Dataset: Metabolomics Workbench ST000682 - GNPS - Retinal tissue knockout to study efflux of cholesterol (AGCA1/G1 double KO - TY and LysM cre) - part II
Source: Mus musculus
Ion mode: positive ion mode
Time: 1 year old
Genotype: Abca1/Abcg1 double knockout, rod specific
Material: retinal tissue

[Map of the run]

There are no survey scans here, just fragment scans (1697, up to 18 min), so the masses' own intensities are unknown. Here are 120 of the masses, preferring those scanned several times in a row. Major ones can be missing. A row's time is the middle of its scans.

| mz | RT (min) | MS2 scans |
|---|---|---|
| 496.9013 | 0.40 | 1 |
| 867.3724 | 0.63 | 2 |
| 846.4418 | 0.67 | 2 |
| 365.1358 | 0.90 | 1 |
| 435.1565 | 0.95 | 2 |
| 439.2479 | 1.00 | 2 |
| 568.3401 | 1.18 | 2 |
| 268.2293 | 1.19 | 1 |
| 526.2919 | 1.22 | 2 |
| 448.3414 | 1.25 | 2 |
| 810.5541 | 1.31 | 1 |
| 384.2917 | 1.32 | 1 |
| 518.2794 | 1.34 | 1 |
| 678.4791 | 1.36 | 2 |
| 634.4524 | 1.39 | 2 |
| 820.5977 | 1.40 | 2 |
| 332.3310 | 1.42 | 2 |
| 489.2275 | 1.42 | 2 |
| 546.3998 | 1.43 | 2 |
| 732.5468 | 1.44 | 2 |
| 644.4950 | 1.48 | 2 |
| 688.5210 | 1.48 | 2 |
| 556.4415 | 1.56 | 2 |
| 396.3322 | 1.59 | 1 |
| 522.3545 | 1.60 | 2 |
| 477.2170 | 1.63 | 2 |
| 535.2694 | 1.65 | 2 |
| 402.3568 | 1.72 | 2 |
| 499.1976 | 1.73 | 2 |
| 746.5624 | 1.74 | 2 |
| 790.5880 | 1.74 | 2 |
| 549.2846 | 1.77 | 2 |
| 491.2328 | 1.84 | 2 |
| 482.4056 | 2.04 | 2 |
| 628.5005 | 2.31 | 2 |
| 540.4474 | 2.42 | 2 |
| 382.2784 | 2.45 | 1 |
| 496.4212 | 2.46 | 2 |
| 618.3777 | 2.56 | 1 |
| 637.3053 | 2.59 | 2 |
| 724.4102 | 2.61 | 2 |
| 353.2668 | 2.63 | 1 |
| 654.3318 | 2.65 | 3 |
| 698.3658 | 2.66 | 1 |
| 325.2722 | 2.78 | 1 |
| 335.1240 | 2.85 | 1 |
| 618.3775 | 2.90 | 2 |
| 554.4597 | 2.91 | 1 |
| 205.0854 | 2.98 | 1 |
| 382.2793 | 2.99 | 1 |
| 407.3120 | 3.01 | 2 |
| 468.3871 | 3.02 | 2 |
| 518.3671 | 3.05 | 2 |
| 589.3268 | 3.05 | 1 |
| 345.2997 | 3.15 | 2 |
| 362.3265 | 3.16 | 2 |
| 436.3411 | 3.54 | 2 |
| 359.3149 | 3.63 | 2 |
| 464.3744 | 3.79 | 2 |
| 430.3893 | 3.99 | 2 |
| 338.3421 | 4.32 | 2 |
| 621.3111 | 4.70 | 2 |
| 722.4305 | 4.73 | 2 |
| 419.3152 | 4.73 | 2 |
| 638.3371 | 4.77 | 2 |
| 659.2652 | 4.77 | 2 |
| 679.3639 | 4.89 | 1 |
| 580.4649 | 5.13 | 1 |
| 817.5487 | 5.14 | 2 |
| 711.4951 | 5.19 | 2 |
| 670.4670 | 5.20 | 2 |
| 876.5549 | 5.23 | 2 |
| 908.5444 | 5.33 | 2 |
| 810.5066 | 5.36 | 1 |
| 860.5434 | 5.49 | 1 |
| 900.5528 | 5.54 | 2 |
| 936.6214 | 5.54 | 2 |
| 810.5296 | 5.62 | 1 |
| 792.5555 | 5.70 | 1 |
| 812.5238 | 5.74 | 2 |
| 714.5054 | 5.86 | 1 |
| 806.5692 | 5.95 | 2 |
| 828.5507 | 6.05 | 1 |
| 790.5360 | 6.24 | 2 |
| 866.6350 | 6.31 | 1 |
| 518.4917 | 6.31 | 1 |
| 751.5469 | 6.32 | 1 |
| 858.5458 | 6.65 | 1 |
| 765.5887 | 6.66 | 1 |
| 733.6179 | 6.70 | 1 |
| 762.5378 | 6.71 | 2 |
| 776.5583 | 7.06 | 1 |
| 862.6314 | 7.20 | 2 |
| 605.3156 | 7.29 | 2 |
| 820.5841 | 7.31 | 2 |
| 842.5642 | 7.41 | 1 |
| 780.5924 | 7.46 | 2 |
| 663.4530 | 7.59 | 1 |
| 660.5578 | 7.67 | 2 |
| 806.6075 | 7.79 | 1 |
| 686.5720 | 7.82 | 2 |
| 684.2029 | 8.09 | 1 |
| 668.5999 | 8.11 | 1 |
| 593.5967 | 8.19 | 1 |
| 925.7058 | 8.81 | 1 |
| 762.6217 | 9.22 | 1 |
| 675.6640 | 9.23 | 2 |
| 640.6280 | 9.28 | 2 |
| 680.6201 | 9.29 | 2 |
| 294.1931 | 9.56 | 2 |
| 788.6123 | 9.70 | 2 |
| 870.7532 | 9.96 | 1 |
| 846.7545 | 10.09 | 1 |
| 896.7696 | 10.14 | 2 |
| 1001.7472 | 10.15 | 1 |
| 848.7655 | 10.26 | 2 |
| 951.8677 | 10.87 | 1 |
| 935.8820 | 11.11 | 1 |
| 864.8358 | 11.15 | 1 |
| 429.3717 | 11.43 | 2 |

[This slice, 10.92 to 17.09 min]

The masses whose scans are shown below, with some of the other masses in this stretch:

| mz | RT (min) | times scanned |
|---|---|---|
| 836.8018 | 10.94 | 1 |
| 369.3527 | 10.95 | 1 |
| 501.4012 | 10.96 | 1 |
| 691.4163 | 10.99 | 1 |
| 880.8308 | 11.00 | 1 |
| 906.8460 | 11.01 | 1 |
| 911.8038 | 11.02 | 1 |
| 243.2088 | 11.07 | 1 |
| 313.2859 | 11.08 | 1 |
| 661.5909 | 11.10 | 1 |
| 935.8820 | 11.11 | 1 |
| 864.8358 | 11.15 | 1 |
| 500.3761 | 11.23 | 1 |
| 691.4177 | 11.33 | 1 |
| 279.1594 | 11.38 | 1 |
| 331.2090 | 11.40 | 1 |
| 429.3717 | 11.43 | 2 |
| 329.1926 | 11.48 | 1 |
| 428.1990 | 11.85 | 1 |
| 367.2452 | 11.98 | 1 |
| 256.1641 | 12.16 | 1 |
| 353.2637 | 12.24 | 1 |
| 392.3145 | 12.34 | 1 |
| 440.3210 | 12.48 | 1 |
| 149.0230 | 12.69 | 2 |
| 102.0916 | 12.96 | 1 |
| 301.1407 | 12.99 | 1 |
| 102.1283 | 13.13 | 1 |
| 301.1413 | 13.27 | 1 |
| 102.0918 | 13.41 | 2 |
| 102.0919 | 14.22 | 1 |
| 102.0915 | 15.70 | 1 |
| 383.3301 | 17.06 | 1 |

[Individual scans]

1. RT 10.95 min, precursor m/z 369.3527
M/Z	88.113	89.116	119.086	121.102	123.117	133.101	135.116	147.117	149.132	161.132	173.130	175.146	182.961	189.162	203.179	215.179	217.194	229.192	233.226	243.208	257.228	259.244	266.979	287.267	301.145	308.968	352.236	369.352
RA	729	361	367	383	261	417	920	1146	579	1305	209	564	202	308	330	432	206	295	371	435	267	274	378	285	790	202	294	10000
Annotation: Best ion formula, uncertain: C27H45+. A better scan would help confirm this. (p = 0.50).
Annotated peaks: 119.086: C9H11+; 123.117: C9H15+; 133.101: C10H13+; 135.116: C10H15+; 147.117: C11H15+; 149.132: C11H17+; 161.132: C12H17+; 203.179: C15H23+; 215.179: C16H23+; 217.194: C16H25+; 233.226: C17H29+; 257.228: C19H29+; 369.352: C27H45+ precursor
Structure candidates for C27H46O [M+H-H2O]+, most likely first: 28% Cholesterol, CC(C)CCCC(C)C1CCC2C3CC=C4CC(O)CCC4(C)C3CCC12C; 72% not listed

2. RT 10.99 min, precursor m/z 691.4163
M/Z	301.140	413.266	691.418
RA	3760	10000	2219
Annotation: Best ion formula, uncertain: C40H60NaO8+. (p = 0.64).
Annotated peaks: 301.140: C16H22NaO4+; 691.418: C40H60NaO8+ precursor

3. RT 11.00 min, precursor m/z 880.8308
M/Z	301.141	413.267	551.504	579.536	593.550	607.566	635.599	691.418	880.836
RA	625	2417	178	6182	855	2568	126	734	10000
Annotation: Level 3: TG 52:0 | C55H106O6 | [M+NH4]+.
Annotated peaks: 579.536: C37H71O4+; 593.550: C38H73O4+; 607.566: C39H75O4+; 880.836: C55H110NO6+ precursor

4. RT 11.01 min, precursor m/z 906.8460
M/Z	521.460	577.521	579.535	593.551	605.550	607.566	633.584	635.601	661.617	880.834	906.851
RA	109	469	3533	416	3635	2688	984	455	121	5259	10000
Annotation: Ion formula C57H112NO6+; adduct and structure open. (p = 1.00). Class: Glycerolipids.
Annotated peaks: 577.521: C37H69O4+; 579.535: C37H71O4+; 593.551: C38H73O4+; 605.550: C39H73O4+; 607.566: C39H75O4+; 633.584: C41H77O4+; 880.834: C55H110NO6+; 906.851: C57H112NO6+ precursor

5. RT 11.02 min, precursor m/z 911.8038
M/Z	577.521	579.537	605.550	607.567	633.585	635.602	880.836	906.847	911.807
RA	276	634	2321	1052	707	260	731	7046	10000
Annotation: Ion formula C57H108NaO6+; adduct and structure open. Another ion of the same compound would help confirm this.

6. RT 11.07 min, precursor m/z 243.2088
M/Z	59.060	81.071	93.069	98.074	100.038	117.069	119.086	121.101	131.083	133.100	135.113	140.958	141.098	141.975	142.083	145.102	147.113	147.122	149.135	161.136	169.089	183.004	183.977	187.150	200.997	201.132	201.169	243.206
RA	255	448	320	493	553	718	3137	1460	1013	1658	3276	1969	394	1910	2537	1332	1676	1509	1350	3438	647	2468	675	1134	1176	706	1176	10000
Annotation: Small ions: 133.100 C10H13+, 121.101 C9H13+, 117.069 C9H9+, 93.069 C7H9+.

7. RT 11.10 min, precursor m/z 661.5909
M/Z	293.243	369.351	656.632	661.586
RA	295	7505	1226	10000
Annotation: A weak lead: CE 17:0, C44H78O2, [M+Na]+. Another ion of the same compound would help confirm this. (p = 0.63).
Annotated peaks: 369.351: C27H45+; 661.586: C44H78NaO2+ precursor

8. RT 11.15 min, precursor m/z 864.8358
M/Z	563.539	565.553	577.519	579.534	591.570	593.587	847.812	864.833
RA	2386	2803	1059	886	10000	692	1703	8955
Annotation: Best ion formula, uncertain: C55H110NO5+.
Annotated peaks: 563.539: C37H71O3+; 565.553: C37H73O3+; 579.534: C37H71O4+; 591.570: C39H75O3+; 593.587: C39H77O3+; 847.812: C55H107O5+; 864.833: C55H110NO5+ precursor

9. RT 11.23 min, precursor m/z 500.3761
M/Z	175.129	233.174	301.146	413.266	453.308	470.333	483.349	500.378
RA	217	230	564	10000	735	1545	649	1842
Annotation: Candidate ion formulas, none certain: C31H50NO4+, score 0.19.

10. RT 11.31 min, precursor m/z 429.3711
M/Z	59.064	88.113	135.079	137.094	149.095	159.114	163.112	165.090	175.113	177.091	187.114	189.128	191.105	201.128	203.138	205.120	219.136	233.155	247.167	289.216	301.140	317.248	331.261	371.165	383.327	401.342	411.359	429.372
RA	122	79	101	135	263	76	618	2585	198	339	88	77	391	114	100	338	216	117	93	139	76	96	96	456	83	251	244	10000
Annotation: Ion formula C29H49O2+; adduct and structure open. (p = 0.99). Class: Prenol lipids.
Annotated peaks: 149.095: C10H13O+; 163.112: C11H15O+; 165.090: C10H13O2+; 175.113: C12H15O+; 177.091: C11H13O2+; 201.128: C14H17O+; 219.136: C14H19O2+; 233.155: C15H21O2+; 289.216: C19H29O2+; 401.342: C27H45O2+; 411.359: C29H47O+; 429.372: C29H49O2+ precursor
Structure candidates, most likely first: 12% Cc1c(C)c2c(c(C)c1O)C=CC(C)(CCCC(C)CCCC(C)CCCC(C)C)O2 as [M+H]+; 9% Tocopherylquinone, CC1=C(C)C(=O)C(CCC(C)(O)CCCC(C)CCCC(C)CCCC(C)C)=C(C)C1=O as [M+H-H2O]+; 4% Cc1c(C)c2c(c(C)c1O)CCC(C)(CCCC(C)CCCC(C)CCCC(C)(C)O)O2 as [M+H-H2O]+; 3% 13-hydroxy-alpha-tocopherol, Cc1c(C)c2c(c(C)c1O)CCC(C)(CCCC(C)CCCC(C)CCCC(C)CO)O2 as [M+H-H2O]+; 72% not listed

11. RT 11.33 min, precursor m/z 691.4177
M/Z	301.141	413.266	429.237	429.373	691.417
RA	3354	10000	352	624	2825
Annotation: Best ion formula, uncertain: C40H60NaO8+. (p = 0.87).
Annotated peaks: 301.141: C16H22NaO4+; 429.373: C29H49O2+; 691.417: C40H60NaO8+ precursor

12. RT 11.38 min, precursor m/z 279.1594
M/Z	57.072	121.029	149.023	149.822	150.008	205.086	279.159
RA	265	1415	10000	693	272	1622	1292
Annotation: [M+H]+ of C16H22O4; probably Dibutyl phthalate, CCCCOC(=O)c1ccccc1C(=O)OCCCC or a near isomer. (p = 0.75). Class: Benzene and substituted derivatives.
Annotated peaks: 121.029: C7H5O2+; 149.023: C8H5O3+; 205.086: C12H13O3+; 279.159: C16H23O4+ precursor

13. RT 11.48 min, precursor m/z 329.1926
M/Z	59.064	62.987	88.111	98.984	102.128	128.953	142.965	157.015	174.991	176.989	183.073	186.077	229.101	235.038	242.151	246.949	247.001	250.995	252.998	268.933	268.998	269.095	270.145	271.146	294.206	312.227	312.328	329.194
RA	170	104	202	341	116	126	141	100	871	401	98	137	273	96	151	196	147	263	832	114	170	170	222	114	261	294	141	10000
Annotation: Small ions: 102.128 C6H16N+, 88.111 C5H14N+.

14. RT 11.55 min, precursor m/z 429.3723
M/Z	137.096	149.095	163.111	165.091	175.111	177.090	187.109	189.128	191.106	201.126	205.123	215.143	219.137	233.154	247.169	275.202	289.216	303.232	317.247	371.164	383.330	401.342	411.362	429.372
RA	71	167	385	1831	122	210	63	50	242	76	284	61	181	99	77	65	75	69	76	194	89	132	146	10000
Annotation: Ion formula C29H49O2+; adduct and structure open. (p = 0.99). Class: Prenol lipids.
Annotated peaks: 149.095: C10H13O+; 163.111: C11H15O+; 165.091: C10H13O2+; 175.111: C12H15O+; 177.090: C11H13O2+; 191.106: C12H15O2+; 201.126: C14H17O+; 205.123: C13H17O2+; 219.137: C14H19O2+; 233.154: C15H21O2+; 247.169: C16H23O2+; 289.216: C19H29O2+; 317.247: C21H33O2+; 383.330: C27H43O+; 401.342: C27H45O2+; 411.362: C29H47O+; 429.372: C29H49O2+ precursor

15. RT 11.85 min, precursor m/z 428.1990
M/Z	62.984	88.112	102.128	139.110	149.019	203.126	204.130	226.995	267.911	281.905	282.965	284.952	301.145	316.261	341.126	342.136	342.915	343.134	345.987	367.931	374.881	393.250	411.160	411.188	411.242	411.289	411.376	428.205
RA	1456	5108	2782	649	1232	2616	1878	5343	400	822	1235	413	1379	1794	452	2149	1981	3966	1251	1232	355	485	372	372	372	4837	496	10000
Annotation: Small ions: 102.128 C6H16N+, 88.112 C5H14N+.

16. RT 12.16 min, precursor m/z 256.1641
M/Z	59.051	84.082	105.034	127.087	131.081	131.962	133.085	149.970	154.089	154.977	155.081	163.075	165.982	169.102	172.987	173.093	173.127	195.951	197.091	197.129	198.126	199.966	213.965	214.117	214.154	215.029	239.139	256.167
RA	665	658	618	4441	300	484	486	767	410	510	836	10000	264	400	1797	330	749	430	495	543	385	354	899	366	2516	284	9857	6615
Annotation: Best ion formula, uncertain: C12H22N3O3+. (p = 0.87).
Annotated peaks: 105.034: C7H5O+; 127.087: C6H11N2O+; 155.081: C7H11N2O2+; 163.075: C10H11O2+; 173.127: C8H17N2O2+; 197.091: C9H13N2O3+; 197.129: C10H17N2O2+; 214.154: C10H20N3O2+; 239.139: C12H19N2O3+; 256.167: C12H22N3O3+ precursor

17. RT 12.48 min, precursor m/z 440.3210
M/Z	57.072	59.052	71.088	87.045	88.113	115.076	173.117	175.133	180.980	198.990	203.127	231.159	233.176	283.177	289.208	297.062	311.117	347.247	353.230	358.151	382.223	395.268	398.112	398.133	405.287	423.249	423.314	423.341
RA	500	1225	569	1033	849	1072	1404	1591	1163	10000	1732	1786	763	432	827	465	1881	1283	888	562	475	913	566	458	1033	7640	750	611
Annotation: Small ions: 115.076 C6H11O2+, 88.113 C5H14N+.

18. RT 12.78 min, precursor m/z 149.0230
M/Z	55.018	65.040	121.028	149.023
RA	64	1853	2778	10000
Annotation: Ion formula C8H5O3+; adduct and structure open. (p = 1.00).
Annotated peaks: 121.028: C7H5O2+; 149.023: C8H5O3+ precursor

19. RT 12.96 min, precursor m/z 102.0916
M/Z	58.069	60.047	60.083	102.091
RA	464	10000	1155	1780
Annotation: Best ion formula, uncertain: C5H12NO+. Some main peaks are unassigned, so the spectrum may be mixed.

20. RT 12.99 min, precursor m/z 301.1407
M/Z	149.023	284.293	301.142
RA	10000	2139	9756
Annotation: Likely formula C16H22O4 ([M+Na]+, ion C16H22NaO4+). (p = 0.77).
Annotated peaks: 149.023: C8H5O3+; 301.142: C16H22NaO4+ precursor

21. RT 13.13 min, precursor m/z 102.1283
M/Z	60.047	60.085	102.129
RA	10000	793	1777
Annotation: Best ion formula, uncertain: C6H16N+. Some main peaks are unassigned, so the spectrum may be mixed.

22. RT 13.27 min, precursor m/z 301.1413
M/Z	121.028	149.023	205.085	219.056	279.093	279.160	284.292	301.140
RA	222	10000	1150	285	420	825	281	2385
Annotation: Likely formula C16H22O4 ([M+Na]+, ion C16H22NaO4+). (p = 0.99). Class: Benzene and substituted derivatives.
Annotated peaks: 149.023: C8H5O3+; 205.085: C12H13O3+; 301.140: C16H22NaO4+ precursor
Structure candidates for C16H22O4 [M+Na]+, most likely first: 19% Dibutyl terephthalate, CCCCOC(=O)c1ccc(C(=O)OCCCC)cc1; 19% Dibutyl phthalate, CCCCOC(=O)c1ccccc1C(=O)OCCCC; 6% dibutyl benzene-1,3-dicarboxylate, CCCCOC(=O)c1cccc(C(=O)OCCCC)c1; 3% bis(2-methylpropyl) benzene-1,4-dicarboxylate, CC(C)COC(=O)c1ccc(C(=O)OCC(C)C)cc1; 53% not listed

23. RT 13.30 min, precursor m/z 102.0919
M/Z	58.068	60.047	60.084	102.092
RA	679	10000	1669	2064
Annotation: Best ion formula, uncertain: C5H12NO+. Some main peaks are unassigned, so the spectrum may be mixed.

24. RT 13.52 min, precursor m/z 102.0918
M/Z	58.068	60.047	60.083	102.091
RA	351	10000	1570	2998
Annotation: Best ion formula, uncertain: C5H12NO+. Some main peaks are unassigned, so the spectrum may be mixed.

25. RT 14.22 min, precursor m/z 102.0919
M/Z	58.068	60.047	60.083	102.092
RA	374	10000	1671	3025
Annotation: Best ion formula, uncertain: C5H12NO+. Some main peaks are unassigned, so the spectrum may be mixed.

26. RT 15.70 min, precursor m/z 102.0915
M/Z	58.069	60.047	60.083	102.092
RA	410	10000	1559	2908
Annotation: Best ion formula, uncertain: C5H12NO+. Some main peaks are unassigned, so the spectrum may be mixed.

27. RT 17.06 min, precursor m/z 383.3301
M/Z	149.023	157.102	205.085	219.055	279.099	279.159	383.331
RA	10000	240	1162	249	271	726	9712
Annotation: Best ion formula, uncertain: C27H43O+. The call may need more than this one scan. Some main peaks are unassigned, so the spectrum may be mixed.

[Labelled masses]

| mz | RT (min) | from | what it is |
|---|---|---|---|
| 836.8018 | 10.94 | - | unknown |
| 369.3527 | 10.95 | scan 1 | tentatively C27H45+ |
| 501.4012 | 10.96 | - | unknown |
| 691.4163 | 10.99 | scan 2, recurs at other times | tentatively C40H60NaO8+ (perhaps background, or a peak's tail) |
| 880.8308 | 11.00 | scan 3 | TG 52:0, C55H106O6 [M+NH4]+ |
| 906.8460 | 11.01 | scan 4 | C57H112NO6+ |
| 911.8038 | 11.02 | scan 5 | probably C57H108NaO6+ |
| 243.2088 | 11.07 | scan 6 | unknown |
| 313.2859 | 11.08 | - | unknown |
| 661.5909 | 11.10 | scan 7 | tentatively CE 17:0, C44H78O2 [M+Na]+ |
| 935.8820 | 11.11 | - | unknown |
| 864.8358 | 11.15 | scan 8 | tentatively C55H110NO5+ |
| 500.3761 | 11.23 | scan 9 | unknown |
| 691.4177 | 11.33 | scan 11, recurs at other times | tentatively C40H60NaO8+ (perhaps background, or a peak's tail) |
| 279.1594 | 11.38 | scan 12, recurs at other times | likely Dibutyl phthalate or an isomer, C16H22O4 [M+H]+, usually a lab contaminant (perhaps background, or a peak's tail) |
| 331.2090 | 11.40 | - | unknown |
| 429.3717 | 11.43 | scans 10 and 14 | C29H49O2+ |
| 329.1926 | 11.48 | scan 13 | unknown |
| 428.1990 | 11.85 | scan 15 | unknown |
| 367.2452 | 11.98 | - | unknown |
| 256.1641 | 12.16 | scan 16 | tentatively C12H22N3O3+ |
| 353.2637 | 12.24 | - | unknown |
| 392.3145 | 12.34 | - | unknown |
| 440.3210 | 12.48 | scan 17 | unknown |
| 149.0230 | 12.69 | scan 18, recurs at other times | C8H5O3+ (perhaps background, or a peak's tail) |
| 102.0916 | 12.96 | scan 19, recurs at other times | tentatively C5H12NO+ (the spectrum may be mixed) (perhaps background, or a peak's tail) |
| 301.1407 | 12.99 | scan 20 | probably C16H22O4 [M+Na]+ |
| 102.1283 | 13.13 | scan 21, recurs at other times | tentatively C6H16N+ (the spectrum may be mixed) (perhaps background, or a peak's tail) |
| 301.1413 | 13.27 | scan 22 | probably C16H22O4 [M+Na]+ |
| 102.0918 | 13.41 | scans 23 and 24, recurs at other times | tentatively C5H12NO+ (the spectrum may be mixed) (perhaps background, or a peak's tail) |
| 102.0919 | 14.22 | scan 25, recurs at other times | tentatively C5H12NO+ (the spectrum may be mixed) (perhaps background, or a peak's tail) |
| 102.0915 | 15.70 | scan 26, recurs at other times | tentatively C5H12NO+ (the spectrum may be mixed) (perhaps background, or a peak's tail) |
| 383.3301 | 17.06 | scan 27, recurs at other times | tentatively C27H43O+ (the spectrum may be mixed) (perhaps background, or a peak's tail) |